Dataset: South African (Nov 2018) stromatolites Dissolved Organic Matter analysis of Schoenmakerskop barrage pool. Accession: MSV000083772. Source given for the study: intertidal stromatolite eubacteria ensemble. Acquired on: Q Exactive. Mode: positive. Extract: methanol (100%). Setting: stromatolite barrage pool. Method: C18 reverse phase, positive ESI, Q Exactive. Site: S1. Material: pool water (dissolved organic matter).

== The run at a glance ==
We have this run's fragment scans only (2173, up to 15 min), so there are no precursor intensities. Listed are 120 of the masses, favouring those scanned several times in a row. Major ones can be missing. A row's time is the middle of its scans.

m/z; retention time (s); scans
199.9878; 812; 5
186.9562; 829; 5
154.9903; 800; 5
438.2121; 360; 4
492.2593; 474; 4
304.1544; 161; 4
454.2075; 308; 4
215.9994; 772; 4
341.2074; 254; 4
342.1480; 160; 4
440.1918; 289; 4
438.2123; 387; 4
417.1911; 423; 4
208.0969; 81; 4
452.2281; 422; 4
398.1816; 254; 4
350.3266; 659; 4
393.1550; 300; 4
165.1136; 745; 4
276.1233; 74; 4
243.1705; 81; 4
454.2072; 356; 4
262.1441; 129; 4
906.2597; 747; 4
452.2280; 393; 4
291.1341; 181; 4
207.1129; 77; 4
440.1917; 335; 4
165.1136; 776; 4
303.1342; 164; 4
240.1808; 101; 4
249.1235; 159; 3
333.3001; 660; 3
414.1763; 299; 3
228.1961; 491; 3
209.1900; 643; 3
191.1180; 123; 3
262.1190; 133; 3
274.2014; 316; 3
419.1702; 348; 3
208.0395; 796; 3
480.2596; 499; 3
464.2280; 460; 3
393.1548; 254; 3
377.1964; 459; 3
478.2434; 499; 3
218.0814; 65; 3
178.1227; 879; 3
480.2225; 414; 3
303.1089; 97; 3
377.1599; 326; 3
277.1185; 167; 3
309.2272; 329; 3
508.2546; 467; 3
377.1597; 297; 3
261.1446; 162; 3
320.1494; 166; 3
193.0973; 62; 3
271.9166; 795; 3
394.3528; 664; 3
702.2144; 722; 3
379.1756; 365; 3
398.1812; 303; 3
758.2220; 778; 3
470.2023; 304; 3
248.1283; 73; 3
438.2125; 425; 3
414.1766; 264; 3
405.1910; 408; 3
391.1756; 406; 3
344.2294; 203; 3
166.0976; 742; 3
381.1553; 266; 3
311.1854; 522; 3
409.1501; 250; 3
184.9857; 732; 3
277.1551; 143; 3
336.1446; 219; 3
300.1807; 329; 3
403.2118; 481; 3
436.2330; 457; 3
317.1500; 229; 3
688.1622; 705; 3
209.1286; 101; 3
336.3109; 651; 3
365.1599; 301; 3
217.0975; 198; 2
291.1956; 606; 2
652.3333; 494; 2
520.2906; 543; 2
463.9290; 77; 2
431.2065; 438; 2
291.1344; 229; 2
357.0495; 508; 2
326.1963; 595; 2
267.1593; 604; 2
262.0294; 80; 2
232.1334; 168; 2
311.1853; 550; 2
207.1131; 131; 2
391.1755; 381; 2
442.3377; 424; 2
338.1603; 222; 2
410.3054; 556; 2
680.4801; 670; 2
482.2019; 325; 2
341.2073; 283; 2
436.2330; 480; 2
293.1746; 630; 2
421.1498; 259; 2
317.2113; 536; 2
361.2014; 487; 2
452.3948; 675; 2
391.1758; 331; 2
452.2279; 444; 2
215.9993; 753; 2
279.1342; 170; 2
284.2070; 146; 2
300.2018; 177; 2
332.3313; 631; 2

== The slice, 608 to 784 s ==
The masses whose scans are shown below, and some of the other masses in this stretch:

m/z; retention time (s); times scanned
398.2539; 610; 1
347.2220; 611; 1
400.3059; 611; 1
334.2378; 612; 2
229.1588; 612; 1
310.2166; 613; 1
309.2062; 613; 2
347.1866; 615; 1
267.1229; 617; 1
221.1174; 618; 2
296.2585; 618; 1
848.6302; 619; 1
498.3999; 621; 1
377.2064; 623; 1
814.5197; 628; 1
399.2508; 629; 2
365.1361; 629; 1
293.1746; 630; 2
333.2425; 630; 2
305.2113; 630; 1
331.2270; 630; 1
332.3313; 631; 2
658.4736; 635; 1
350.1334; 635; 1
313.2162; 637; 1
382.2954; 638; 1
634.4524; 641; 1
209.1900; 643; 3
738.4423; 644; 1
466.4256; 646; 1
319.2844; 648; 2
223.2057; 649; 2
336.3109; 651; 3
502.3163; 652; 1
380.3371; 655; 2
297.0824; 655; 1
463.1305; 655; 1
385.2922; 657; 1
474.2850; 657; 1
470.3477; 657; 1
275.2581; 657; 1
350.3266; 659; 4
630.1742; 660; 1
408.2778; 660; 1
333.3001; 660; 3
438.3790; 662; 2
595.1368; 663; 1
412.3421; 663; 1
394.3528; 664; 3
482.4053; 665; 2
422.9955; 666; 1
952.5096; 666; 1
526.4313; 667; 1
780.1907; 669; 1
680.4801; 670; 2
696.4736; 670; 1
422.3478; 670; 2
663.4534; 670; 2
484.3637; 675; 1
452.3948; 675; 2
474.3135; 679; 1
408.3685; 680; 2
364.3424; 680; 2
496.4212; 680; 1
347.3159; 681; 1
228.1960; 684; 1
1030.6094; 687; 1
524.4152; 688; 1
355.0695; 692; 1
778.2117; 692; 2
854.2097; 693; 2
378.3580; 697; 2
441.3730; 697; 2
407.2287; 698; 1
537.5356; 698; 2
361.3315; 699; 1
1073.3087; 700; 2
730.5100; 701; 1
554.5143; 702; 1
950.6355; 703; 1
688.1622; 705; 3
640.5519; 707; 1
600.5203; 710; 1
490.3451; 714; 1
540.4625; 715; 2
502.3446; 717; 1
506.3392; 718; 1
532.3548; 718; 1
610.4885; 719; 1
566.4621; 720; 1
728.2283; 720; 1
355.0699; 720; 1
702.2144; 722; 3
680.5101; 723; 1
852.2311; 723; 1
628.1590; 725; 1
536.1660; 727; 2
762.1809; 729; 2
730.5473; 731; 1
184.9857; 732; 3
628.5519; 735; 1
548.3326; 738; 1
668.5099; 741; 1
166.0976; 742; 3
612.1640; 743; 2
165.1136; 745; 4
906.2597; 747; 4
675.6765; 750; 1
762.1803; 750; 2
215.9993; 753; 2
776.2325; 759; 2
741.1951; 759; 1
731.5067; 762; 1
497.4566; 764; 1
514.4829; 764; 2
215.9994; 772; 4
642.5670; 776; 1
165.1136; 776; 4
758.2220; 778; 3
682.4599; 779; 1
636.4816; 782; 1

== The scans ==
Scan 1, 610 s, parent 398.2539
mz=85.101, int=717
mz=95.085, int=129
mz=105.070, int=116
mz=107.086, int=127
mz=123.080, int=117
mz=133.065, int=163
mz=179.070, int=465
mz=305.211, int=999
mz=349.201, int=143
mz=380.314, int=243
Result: Ion formula probably C21H36NO6+. (p = 0.65).
Peaks: 85.101: C6H13+ | 95.085: C7H11+ | 105.070: C8H9+ | 107.086: C8H11+ | 123.080: C8H11O+ | 133.065: C9H9O+ | 179.070: C10H11O3+ | 305.211: C19H29O3+ | 349.201: C20H29O5+

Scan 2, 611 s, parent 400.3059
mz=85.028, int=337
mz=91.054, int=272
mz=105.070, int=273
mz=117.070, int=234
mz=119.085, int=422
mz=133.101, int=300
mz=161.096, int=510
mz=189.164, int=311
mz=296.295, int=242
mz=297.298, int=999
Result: By mass alone: 133.101 C10H13+, 119.085 C9H11+, 117.070 C9H9+, 105.070 C8H9+, 91.054 C7H7+, 85.028 C4H5O2+. Commonly read as 91.054 (benzyl or tropylium), though other structures fit.

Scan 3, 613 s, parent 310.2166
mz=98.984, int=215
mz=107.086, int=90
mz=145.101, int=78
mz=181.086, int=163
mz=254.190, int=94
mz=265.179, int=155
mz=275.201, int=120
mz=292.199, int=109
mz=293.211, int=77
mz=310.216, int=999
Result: Ion formula probably C21H28NO+. (p = 0.69).
Peaks: 107.086: C8H11+ | 145.101: C11H13+ | 254.190: C18H24N+ | 310.216: C21H28NO+ (precursor)

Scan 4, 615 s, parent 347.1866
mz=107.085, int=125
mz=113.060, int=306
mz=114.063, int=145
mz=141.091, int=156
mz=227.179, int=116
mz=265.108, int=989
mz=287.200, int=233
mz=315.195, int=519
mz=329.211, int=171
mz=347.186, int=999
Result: Ion formula probably C20H27O5+.

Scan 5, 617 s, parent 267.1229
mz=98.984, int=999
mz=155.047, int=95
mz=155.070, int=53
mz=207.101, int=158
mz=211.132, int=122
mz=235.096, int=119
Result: Ion formula probably C14H19O5+. Much of the strong signal is not assigned to this ion.

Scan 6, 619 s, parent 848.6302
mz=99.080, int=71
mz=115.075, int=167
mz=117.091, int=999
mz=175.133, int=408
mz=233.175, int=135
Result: [M+NH4]+ of C42H86O15, probably CC(O)COC(C)COC(C)COC(C)COC(C)COC(C)COC(C)COC(C)COC(C)COC(C)COC(C)COC(C)COC(C)COC(C)CO. (p = 0.78). Class: Organooxygen compounds.
Ranked candidates for C42H86O15 [M+NH4]+: CC(O)COC(C)COC(C)COC(C)COC(C)COC(C)COC(C)COC(C)COC(C)COC(C)COC(C)COC(C)COC(C)COC(C)CO (78%) | other (22%)
Peaks: 99.080: C6H11O+ | 115.075: C6H11O2+ | 117.091: C6H13O2+ | 175.133: C9H19O3+ | 233.175: C12H25O4+

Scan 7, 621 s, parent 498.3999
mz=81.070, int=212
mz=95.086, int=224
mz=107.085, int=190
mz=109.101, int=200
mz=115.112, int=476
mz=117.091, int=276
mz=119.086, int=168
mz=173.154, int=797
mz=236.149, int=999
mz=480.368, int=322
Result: Composition C25H56NO8+; not identified further. (p = 0.94). Class: Organooxygen compounds. This scan alone may not settle the call.
Peaks: 81.070: C6H9+ | 95.086: C7H11+ | 107.085: C8H11+ | 109.101: C8H13+ | 115.112: C7H15O+ | 117.091: C6H13O2+ | 119.086: C9H11+ | 173.154: C10H21O2+ | 236.149: C10H22NO5+

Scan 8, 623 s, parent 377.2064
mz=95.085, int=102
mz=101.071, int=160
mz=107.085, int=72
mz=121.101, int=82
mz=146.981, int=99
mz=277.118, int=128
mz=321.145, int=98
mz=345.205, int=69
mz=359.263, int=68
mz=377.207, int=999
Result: Mass differences fit C4H8 to 321.145. By mass alone: 121.101 C9H13+, 107.085 C8H11+, 101.071 C4H9N2O+, 95.085 C7H11+.

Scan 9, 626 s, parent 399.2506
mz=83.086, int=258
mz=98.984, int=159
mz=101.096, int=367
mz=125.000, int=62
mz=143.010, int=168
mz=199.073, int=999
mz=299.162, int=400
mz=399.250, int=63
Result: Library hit: Tri(butoxyethyl)phosphate; C18H39O7P; [M+H]+; CCCCOCCOP(=O)(OCCOCCCC)OCCOCCCC. Stereochemistry is not determined. (Organic phosphoric acids and derivatives).
Peaks: 83.086: C6H11+ | 98.984: H4O4P+ | 101.096: C6H13O+ (piece *CCOCCCC) | 125.000: C2H6O4P+ | 143.010: C2H8O5P+ | 199.073: C6H16O5P+ | 299.162: C12H28O6P+ (piece *OP(=O)(OCCOCCCC)OCCOCCCC) | 399.250: C18H40O7P+ (precursor)

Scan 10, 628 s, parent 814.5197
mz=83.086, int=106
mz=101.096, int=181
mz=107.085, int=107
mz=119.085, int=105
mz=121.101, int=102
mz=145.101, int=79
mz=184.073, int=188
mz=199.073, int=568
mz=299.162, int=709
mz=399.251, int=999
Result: Appears at about the same time as scan 9, and the two masses fit one molecule, C18H39O7P, as [M+H]+ there and [2M+NH4]+ here. [2M+NH4]+ of C18H39O7P, probably Tri(butoxyethyl)phosphate, CCCCOCCOP(=O)(OCCOCCCC)OCCOCCCC. This ion alone may not settle the call. (p = 0.71).
Peaks: 83.086: C6H11+ | 101.096: C6H13O+ (piece *CCOCCCC) | 107.085: C8H11+ | 119.085: C9H11+ | 121.101: C9H13+ | 145.101: C11H13+ | 184.073: C5H15NO4P+ | 199.073: C6H16O5P+ | 299.162: C12H28O6P+ (piece *OP(=O)(OCCOCCCC)OCCOCCCC) | 399.251: C18H40O7P+

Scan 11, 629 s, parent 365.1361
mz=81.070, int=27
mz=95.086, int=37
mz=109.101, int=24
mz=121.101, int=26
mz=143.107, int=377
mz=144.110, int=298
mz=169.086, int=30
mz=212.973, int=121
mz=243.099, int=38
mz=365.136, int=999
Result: Likely formula C20H22O5 ([M+Na]+, ion C20H22NaO5+).

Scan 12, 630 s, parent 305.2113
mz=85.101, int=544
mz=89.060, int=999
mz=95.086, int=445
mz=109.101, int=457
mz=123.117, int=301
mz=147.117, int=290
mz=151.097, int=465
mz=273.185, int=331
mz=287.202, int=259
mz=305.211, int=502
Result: Likely formula C19H28O3 ([M+H]+, ion C19H29O3+). (p = 0.82).
Peaks: 85.101: C6H13+ | 95.086: C7H11+ | 109.101: C8H13+ | 123.117: C9H15+ | 147.117: C11H15+ | 273.185: C18H25O2+ | 305.211: C19H29O3+ (precursor)

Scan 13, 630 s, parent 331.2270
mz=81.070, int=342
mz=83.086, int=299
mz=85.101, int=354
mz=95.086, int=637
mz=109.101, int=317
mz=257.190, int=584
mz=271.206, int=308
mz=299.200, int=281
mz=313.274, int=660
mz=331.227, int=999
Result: Composition C21H31O3+; not identified further. (p = 1.00).
Peaks: 81.070: C6H9+ | 83.086: C6H11+ | 85.101: C6H13+ | 95.086: C7H11+ | 109.101: C8H13+ | 257.190: C18H25O+ | 271.206: C19H27O+ | 299.200: C20H27O2+ | 331.227: C21H31O3+ (precursor)

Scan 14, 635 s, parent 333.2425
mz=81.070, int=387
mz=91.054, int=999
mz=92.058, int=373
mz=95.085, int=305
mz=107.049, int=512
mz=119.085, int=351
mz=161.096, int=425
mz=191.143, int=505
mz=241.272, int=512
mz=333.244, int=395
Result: Likely the lipid FA 20:5;O methyl ester (C21H32O3, [M+H]+). (p = 0.76).
Peaks: 81.070: C6H9+ | 91.054: C7H7+ | 95.085: C7H11+ | 107.049: C7H7O+ | 119.085: C9H11+ | 161.096: C11H13O+ | 191.143: C13H19O+ | 333.244: C21H33O3+ (precursor)

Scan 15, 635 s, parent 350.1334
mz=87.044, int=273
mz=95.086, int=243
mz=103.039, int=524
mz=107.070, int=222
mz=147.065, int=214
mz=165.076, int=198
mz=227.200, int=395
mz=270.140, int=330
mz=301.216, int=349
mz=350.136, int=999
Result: By mass alone: 165.076 C6H13O5+, 147.065 C6H11O4+, 107.070 C4H11O3+, 103.039 C4H7O3+, 95.086 C7H11+, 87.044 C4H7O2+.

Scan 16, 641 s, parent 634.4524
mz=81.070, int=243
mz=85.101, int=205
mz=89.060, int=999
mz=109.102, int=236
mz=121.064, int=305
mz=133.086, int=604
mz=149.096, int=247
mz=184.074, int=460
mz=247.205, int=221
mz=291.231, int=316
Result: By mass alone: 149.096 C10H13O+, 133.086 C6H13O3+, 121.064 C8H9O+, 109.102 C8H13+, 89.060 C4H9O2+, 85.101 C6H13+, 81.070 C6H9+. Commonly read as 133.086 (polyethylene glycol unit), 89.060 (polyethylene glycol unit), though other structures fit.

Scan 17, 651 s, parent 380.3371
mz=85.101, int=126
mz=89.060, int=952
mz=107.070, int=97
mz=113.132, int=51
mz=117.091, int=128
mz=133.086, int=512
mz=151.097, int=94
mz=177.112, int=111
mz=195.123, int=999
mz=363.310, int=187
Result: Likely 3,6,9,12-Tetraoxatetracosan-1-ol, CCCCCCCCCCCCOCCOCCOCCOCCO or a close isomer (C20H42O5, [M+NH4]+). (p = 0.81). Class: Organooxygen compounds.
Peaks: 85.101: C6H13+ | 107.070: C4H11O3+ | 113.132: C8H17+ | 117.091: C6H13O2+ | 151.097: C6H15O4+ | 195.123: C8H19O5+ | 363.310: C20H43O5+

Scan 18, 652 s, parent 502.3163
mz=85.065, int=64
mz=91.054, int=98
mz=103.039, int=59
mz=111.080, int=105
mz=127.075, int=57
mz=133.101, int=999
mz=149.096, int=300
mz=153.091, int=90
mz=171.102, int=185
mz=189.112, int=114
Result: [M+NH4]+ of C29H40O6, probably CCCc1ccc(C2OC(C(O)CO)C3OC(c4ccc(CCC)cc4)OC(CCC)C3O2)cc1. (p = 0.78). Class: Benzene and substituted derivatives.
Ranked candidates for C29H40O6 [M+NH4]+: CCCc1ccc(C2OC(C(O)CO)C3OC(c4ccc(CCC)cc4)OC(CCC)C3O2)cc1 (78%) | other (22%)
Peaks: 85.065: C5H9O+ | 91.054: C7H7+ benzyl/tropylium | 103.039: C4H7O3+ | 111.080: C7H11O+ | 127.075: C7H11O2+ | 133.101: C10H13+ | 149.096: C10H13O+ | 153.091: C9H13O2+ | 171.102: C9H15O3+ | 189.112: C9H17O4+

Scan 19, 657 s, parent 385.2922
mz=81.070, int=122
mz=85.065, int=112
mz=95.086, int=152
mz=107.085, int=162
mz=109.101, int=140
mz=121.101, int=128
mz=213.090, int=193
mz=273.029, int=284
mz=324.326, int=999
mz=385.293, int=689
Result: Appears at about the same time as scan 17, and together they fit one molecule, C20H42O5, as [M+NH4]+ there and [M+Na]+ here. That would make the ion C20H42NaO5+.

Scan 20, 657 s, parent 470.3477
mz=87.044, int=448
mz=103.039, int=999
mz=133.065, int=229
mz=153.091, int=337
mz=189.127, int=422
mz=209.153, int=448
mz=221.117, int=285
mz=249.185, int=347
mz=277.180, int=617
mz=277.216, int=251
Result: Likely formula C26H44O6 ([M+NH4]+, ion C26H48NO6+). (p = 0.77).
Peaks: 87.044: C4H7O2+ | 103.039: C4H7O3+ | 133.065: C9H9O+ | 153.091: C9H13O2+ | 189.127: C13H17O+ | 209.153: C13H21O2+ | 221.117: C13H17O3+ | 249.185: C16H25O2+ | 277.216: C18H29O2+

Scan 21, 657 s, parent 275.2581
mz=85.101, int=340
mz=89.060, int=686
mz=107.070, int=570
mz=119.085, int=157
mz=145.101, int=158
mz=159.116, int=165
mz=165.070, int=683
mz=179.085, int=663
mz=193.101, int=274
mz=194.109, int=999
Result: Composition C16H35O3+; not identified further. This scan alone may not settle the call.

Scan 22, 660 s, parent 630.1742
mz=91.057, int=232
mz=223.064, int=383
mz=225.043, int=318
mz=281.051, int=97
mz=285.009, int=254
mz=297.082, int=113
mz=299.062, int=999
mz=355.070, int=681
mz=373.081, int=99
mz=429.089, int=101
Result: Likely siloxane background ion. (p = 0.95)

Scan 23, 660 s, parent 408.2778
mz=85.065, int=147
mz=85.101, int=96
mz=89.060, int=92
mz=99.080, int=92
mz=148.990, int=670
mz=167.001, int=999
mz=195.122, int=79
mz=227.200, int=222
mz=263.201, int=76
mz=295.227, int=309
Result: Formula candidates: C20H42NO5S+ 0.68. Assuming C20H42NO5S+: fragments: 295.227 C18H31O3+, 263.201 C17H27O2+, 227.200 C14H27O2+, 195.122 C8H19O5+, 167.001 C4H7O5S+, 148.990 C4H5O4S+, 99.080 C6H11O+, 85.101 C6H13+, 85.065 C5H9O+.

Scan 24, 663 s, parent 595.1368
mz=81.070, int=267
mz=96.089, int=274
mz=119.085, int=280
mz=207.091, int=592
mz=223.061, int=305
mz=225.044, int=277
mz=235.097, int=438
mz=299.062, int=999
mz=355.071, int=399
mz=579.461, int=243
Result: Likely siloxane background ion. This scan alone may not settle the call. (p = 0.93)

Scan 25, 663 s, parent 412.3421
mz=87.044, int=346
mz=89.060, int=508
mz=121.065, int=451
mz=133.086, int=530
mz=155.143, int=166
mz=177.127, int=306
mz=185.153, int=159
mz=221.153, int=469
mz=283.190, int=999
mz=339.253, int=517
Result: Ion formula probably C24H46NO4+. (p = 0.79).
Peaks: 87.044: C4H7O2+ | 121.065: C8H9O+ | 155.143: C10H19O+ | 177.127: C12H17O+ | 185.153: C11H21O2+ | 221.153: C14H21O2+ | 283.190: C16H27O4+ | 339.253: C20H35O4+

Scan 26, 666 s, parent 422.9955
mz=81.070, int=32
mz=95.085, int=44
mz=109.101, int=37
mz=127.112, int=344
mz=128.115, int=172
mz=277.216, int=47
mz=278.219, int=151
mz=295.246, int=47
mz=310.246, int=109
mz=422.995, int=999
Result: By mass alone: 127.112 C8H15O+, 109.101 C8H13+, 95.085 C7H11+, 81.070 C6H9+.

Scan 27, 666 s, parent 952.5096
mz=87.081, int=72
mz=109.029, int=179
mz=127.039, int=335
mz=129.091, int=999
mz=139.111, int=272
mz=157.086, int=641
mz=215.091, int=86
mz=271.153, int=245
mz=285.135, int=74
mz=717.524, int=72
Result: By mass alone: 157.086 C8H13O3+, 139.111 C9H15O+, 129.091 C7H13O2+, 127.039 C6H7O3+, 109.029 C6H5O2+, 87.081 C5H11O+.

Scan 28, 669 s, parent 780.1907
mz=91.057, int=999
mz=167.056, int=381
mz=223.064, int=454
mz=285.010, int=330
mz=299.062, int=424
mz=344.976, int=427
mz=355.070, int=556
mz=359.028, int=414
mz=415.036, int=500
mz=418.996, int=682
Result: Likely siloxane background ion. (p = 0.95)

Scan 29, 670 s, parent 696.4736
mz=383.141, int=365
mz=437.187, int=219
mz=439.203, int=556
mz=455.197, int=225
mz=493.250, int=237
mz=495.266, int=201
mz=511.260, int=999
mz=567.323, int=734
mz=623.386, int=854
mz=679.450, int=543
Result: Ion formula probably C42H67NO5P+. (p = 0.62).
Peaks: 383.141: C22H24O4P+ | 439.203: C26H32O4P+ | 455.197: C26H32O5P+ | 495.266: C30H40O4P+ | 511.260: C30H40O5P+ | 567.323: C34H48O5P+ | 623.386: C38H56O5P+ | 679.450: C42H64O5P+

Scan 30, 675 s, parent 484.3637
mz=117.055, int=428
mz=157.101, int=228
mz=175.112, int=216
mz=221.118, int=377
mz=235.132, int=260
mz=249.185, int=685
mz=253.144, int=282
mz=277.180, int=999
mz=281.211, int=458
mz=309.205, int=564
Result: Likely formula C27H46O6 ([M+NH4]+, ion C27H50NO6+). (p = 0.92).
Peaks: 117.055: C5H9O3+ | 157.101: C12H13+ | 175.112: C12H15O+ | 221.118: C13H17O3+ | 235.132: C14H19O3+ | 249.185: C16H25O2+ | 253.144: C14H21O4+ | 281.211: C17H29O3+ | 309.205: C18H29O4+

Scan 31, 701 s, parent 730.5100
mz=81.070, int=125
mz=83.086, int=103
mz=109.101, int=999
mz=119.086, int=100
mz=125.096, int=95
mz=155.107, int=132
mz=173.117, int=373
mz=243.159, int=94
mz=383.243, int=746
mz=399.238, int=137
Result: Formula candidates: C39H72NO11+ 0.81. Assuming C39H72NO11+: peaks explained: 399.238 C21H35O7+, 383.243 C21H35O6+, 243.159 C13H23O4+, 173.117 C9H17O3+, 155.107 C9H15O2+, 125.096 C8H13O+, 119.086 C9H11+, 109.101 C8H13+, 83.086 C6H11+, 81.070 C6H9+.

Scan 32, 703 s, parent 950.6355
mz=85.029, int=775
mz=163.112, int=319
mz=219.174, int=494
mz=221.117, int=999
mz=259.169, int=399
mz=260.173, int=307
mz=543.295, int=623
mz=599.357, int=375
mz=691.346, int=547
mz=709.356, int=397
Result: By mass alone: 163.112 C11H15O+, 85.029 C4H5O2+.

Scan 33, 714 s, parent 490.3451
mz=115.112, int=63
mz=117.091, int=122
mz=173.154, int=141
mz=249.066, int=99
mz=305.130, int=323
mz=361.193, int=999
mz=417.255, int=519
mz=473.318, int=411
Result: Ion formula probably C29H49NO3P+. (p = 0.78). Class: Benzene and substituted derivatives.
Peaks: 249.066: C13H14O3P+ | 305.130: C17H22O3P+ | 361.193: C21H30O3P+ | 417.255: C25H38O3P+ | 473.318: C29H46O3P+

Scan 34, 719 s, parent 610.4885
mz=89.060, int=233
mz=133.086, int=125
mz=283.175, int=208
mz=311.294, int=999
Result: Likely formula C32H64O9 ([M+NH4]+, ion C32H68NO9+). (p = 0.85).
Ranked candidates for C32H64O9 [M+NH4]+: CCCCCCCCCCCCCCCCCC(=O)OCCOCCOCCOCCOCCOCCOCCO (46%) | other (54%)
Peaks: 283.175: C12H27O7+ | 311.294: C20H39O2+

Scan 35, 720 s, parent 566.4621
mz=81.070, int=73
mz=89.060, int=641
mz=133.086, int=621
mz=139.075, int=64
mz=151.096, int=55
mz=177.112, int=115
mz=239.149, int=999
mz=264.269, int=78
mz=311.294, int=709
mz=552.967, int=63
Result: Likely formula C30H60O8 ([M+NH4]+, ion C30H64NO8+). (p = 0.89).
Peaks: 81.070: C6H9+ | 139.075: C8H11O2+ | 151.096: C6H15O4+ | 239.149: C10H23O6+ | 264.269: C18H34N+ | 311.294: C20H39O2+

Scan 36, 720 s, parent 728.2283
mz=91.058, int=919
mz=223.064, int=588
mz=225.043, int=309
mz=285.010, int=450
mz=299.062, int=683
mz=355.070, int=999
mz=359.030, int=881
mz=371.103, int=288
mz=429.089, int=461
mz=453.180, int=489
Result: Likely siloxane background ion. (p = 0.95)

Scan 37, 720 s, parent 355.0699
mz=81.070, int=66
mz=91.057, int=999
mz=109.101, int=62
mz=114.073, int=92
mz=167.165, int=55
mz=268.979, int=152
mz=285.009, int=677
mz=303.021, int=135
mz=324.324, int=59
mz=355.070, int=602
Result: Likely siloxane background ion. (p = 0.95)

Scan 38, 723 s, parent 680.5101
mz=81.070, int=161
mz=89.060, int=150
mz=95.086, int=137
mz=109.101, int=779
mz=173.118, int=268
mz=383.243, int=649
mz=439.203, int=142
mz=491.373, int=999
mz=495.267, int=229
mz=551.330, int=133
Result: Ion formula probably C39H70NO8+.
Peaks: 81.070: C6H9+ | 95.086: C7H11+ | 109.101: C8H13+ | 173.118: C9H17O3+ | 383.243: C21H35O6+ | 491.373: C30H51O5+

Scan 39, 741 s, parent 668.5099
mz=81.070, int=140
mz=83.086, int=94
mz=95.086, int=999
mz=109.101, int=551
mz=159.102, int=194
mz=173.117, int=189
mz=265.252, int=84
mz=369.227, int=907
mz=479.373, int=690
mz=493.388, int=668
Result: Ion formula probably C38H70NO8+.
Peaks: 81.070: C6H9+ | 83.086: C6H11+ | 95.086: C7H11+ | 109.101: C8H13+ | 159.102: C8H15O3+ | 173.117: C9H17O3+ | 265.252: C18H33O+ | 369.227: C20H33O6+ | 479.373: C29H51O5+ | 493.388: C30H53O5+

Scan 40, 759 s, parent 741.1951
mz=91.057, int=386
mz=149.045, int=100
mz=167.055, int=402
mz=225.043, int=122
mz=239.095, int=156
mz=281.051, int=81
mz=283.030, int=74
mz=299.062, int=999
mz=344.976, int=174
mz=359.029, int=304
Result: Likely siloxane background ion. (p = 0.95)

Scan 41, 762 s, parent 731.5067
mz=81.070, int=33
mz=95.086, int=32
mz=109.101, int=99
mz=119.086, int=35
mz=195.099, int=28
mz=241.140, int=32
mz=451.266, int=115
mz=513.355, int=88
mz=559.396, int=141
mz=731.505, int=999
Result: Ion formula probably C41H72NaO9+. (p = 0.51).
Peaks: 81.070: C6H9+ | 95.086: C7H11+ | 109.101: C8H13+ | 119.086: C9H11+ | 195.099: C9H16NaO3+ | 241.140: C11H22NaO4+ | 451.266: C23H40NaO7+ | 513.355: C30H50NaO5+ | 559.396: C32H56NaO6+ | 731.505: C41H72NaO9+ (precursor)

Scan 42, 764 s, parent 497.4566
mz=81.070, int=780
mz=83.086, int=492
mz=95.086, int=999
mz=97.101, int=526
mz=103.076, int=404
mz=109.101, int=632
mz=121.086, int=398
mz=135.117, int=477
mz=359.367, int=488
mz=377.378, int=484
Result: Ion formula probably C31H61O4+. (p = 0.67).
Peaks: 81.070: C6H9+ | 83.086: C6H11+ | 95.086: C7H11+ | 97.101: C7H13+ | 103.076: C5H11O2+ | 109.101: C8H13+ | 121.086: C5H13O3+ | 135.117: C10H15+ | 377.378: C26H49O+

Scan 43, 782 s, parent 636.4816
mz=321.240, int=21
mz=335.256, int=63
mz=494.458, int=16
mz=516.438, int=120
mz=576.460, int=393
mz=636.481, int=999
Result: Likely formula C35H67NO7 ([M+Na]+, ion C35H67NNaO7+). (p = 0.75).
Peaks: 321.240: C18H34NaO3+ | 335.256: C19H36NaO3+ | 516.438: C31H59NNaO3+ | 576.460: C33H63NNaO5+ | 636.481: C35H67NNaO7+ (precursor)

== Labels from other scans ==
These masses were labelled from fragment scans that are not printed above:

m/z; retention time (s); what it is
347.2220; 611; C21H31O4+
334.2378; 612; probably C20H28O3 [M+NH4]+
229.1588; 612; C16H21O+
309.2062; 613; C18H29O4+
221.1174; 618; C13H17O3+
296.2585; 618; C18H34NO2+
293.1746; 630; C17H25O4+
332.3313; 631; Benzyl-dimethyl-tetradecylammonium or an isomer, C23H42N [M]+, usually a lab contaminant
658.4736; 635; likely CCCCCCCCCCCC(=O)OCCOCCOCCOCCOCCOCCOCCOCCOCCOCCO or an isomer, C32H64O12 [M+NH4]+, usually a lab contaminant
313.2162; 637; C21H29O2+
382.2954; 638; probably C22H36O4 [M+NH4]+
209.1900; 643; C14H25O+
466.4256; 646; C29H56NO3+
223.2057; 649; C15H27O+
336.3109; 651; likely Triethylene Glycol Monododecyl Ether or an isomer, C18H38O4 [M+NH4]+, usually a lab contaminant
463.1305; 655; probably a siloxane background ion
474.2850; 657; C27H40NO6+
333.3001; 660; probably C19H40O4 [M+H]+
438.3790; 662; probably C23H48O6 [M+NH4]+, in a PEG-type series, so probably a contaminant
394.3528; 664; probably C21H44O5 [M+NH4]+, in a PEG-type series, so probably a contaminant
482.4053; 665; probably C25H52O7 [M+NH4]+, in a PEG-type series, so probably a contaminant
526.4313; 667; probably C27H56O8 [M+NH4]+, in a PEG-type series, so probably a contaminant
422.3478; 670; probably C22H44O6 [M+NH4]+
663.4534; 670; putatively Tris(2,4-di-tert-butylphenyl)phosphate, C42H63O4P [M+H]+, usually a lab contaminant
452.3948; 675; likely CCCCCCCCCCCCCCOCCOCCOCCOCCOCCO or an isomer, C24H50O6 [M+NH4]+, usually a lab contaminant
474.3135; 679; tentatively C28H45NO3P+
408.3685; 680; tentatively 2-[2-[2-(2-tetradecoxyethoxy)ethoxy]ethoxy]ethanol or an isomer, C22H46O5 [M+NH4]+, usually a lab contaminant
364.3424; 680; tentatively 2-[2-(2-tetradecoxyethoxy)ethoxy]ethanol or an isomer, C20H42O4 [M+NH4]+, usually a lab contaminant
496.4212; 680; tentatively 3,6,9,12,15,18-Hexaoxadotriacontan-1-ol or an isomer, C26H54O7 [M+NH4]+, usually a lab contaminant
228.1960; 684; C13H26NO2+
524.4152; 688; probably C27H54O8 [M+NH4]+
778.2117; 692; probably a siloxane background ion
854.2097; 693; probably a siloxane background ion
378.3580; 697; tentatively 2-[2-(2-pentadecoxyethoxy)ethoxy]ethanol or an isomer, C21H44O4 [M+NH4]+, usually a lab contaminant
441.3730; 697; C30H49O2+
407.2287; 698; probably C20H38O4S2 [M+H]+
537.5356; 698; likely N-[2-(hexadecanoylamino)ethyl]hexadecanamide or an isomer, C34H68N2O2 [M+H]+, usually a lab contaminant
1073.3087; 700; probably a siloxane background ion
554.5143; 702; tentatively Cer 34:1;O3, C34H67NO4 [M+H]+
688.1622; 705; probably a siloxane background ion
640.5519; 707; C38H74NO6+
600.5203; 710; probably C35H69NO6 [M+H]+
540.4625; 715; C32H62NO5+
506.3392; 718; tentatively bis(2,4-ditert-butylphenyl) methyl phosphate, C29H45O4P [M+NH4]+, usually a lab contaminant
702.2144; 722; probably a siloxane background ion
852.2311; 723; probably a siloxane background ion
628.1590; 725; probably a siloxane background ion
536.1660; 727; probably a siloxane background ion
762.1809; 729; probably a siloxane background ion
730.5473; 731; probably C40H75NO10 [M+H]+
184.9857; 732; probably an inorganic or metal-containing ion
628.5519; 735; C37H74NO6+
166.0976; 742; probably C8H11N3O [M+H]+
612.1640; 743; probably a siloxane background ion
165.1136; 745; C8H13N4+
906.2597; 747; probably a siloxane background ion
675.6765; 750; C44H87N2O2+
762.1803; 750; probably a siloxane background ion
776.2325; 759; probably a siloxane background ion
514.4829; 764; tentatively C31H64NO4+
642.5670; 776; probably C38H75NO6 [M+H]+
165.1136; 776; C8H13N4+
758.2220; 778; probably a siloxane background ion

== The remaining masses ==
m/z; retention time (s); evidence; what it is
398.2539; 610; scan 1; tentatively C21H36NO6+
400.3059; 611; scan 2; unknown
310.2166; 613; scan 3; tentatively C21H28NO+
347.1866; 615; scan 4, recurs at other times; tentatively C20H27O5+ (perhaps background, or a peak's tail)
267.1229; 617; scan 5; tentatively C14H19O5+ (the spectrum may be mixed)
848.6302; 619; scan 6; likely CC(O)COC(C)COC(C)COC(C)COC(C)COC(C)COC(C)COC(C)COC(C)COC(C)COC(C)COC(C)COC(C)COC(C)CO, C42H86O15 [M+NH4]+, usually a lab contaminant
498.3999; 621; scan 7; probably C25H56NO8+
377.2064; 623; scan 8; unknown
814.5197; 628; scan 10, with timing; probably [2M+NH4]+ of the molecule that gives 399.2508 (putatively Tri(butoxyethyl)phosphate), usually a lab contaminant
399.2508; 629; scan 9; putatively Tri(butoxyethyl)phosphate, C18H39O7P [M+H]+, usually a lab contaminant
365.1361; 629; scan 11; probably C20H22O5 [M+Na]+
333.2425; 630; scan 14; likely FA 20:5;O methyl ester, C21H32O3 [M+H]+
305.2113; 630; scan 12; probably C19H28O3 [M+H]+
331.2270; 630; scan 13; C21H31O3+
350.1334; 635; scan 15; unknown
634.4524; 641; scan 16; unknown
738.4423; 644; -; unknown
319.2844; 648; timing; probably [M+H]+ of the molecule that gives 336.3109 (likely Triethylene Glycol Monododecyl Ether or an isomer), usually a lab contaminant
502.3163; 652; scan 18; likely CCCc1ccc(C2OC(C(O)CO)C3OC(c4ccc(CCC)cc4)OC(CCC)C3O2)cc1, C29H40O6 [M+NH4]+
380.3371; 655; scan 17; likely 3,6,9,12-Tetraoxatetracosan-1-ol or an isomer, C20H42O5 [M+NH4]+, usually a lab contaminant
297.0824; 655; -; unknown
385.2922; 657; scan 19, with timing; probably [M+Na]+ of the molecule that gives 380.3371 (likely 3,6,9,12-Tetraoxatetracosan-1-ol or an isomer), usually a lab contaminant
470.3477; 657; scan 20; probably C26H44O6 [M+NH4]+
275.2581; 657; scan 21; probably C16H35O3+
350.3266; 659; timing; probably [M+NH4]+ of the molecule that gives 333.3001 (C19H40O4)
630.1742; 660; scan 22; probably a siloxane background ion
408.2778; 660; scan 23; unknown
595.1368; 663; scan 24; probably a siloxane background ion
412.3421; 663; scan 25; tentatively C24H46NO4+
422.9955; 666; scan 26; unknown
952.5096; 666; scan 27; unknown
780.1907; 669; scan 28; probably a siloxane background ion
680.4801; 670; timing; probably [M+NH4]+ of the molecule that gives 663.4534 (putatively Tris(2,4-di-tert-butylphenyl)phosphate), usually a lab contaminant
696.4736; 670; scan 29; tentatively C42H67NO5P+
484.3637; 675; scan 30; probably C27H46O6 [M+NH4]+
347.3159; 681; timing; probably [M+H]+ of the molecule that gives 364.3424 (tentatively 2-[2-(2-tetradecoxyethoxy)ethoxy]ethanol or an isomer), usually a lab contaminant
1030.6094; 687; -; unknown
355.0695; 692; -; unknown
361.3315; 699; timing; probably [M+H]+ of the molecule that gives 378.3580 (tentatively 2-[2-(2-pentadecoxyethoxy)ethoxy]ethanol or an isomer), usually a lab contaminant
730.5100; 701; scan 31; unknown
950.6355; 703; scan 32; unknown
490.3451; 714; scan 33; tentatively C29H49NO3P+
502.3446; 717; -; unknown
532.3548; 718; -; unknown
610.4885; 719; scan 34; probably C32H64O9 [M+NH4]+
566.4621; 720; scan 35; probably C30H60O8 [M+NH4]+
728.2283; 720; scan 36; probably a siloxane background ion
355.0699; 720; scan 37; probably a siloxane background ion
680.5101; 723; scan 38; tentatively C39H70NO8+
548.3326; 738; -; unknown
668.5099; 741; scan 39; tentatively C38H70NO8+
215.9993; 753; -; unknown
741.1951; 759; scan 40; probably a siloxane background ion
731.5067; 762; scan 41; tentatively C41H72NaO9+
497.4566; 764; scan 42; tentatively C31H61O4+
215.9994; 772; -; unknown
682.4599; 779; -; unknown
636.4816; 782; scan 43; probably C35H67NO7 [M+Na]+

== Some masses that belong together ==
- At 629 s, 2 masses probably come from one molecule, putatively Tri(butoxyethyl)phosphate (C18H39O7P), usually a lab contaminant: 399.2508 [M+H]+ and 814.5197 [2M+NH4]+.
- At 651 s, 2 masses probably come from one molecule, likely Triethylene Glycol Monododecyl Ether or an isomer (C18H38O4), usually a lab contaminant: 336.3109 [M+NH4]+ and 319.2844 [M+H]+.
- At 655 s, 2 masses probably come from one molecule, likely 3,6,9,12-Tetraoxatetracosan-1-ol or an isomer (C20H42O5), usually a lab contaminant: 380.3371 [M+NH4]+ and 385.2922 [M+Na]+.
- At 660 s, 2 masses probably come from one molecule, C19H40O4: 333.3001 [M+H]+ and 350.3266 [M+NH4]+.
- At 670 s, 2 masses probably come from one molecule, putatively Tris(2,4-di-tert-butylphenyl)phosphate (C42H63O4P), usually a lab contaminant: 663.4534 [M+H]+ and 680.4801 [M+NH4]+.
- At 680 s, 2 masses probably come from one molecule, tentatively 2-[2-(2-tetradecoxyethoxy)ethoxy]ethanol or an isomer (C20H42O4), usually a lab contaminant: 364.3424 [M+NH4]+ and 347.3159 [M+H]+.
- At 697 s, 2 masses probably come from one molecule, tentatively 2-[2-(2-pentadecoxyethoxy)ethoxy]ethanol or an isomer (C21H44O4), usually a lab contaminant: 378.3580 [M+NH4]+ and 361.3315 [M+H]+.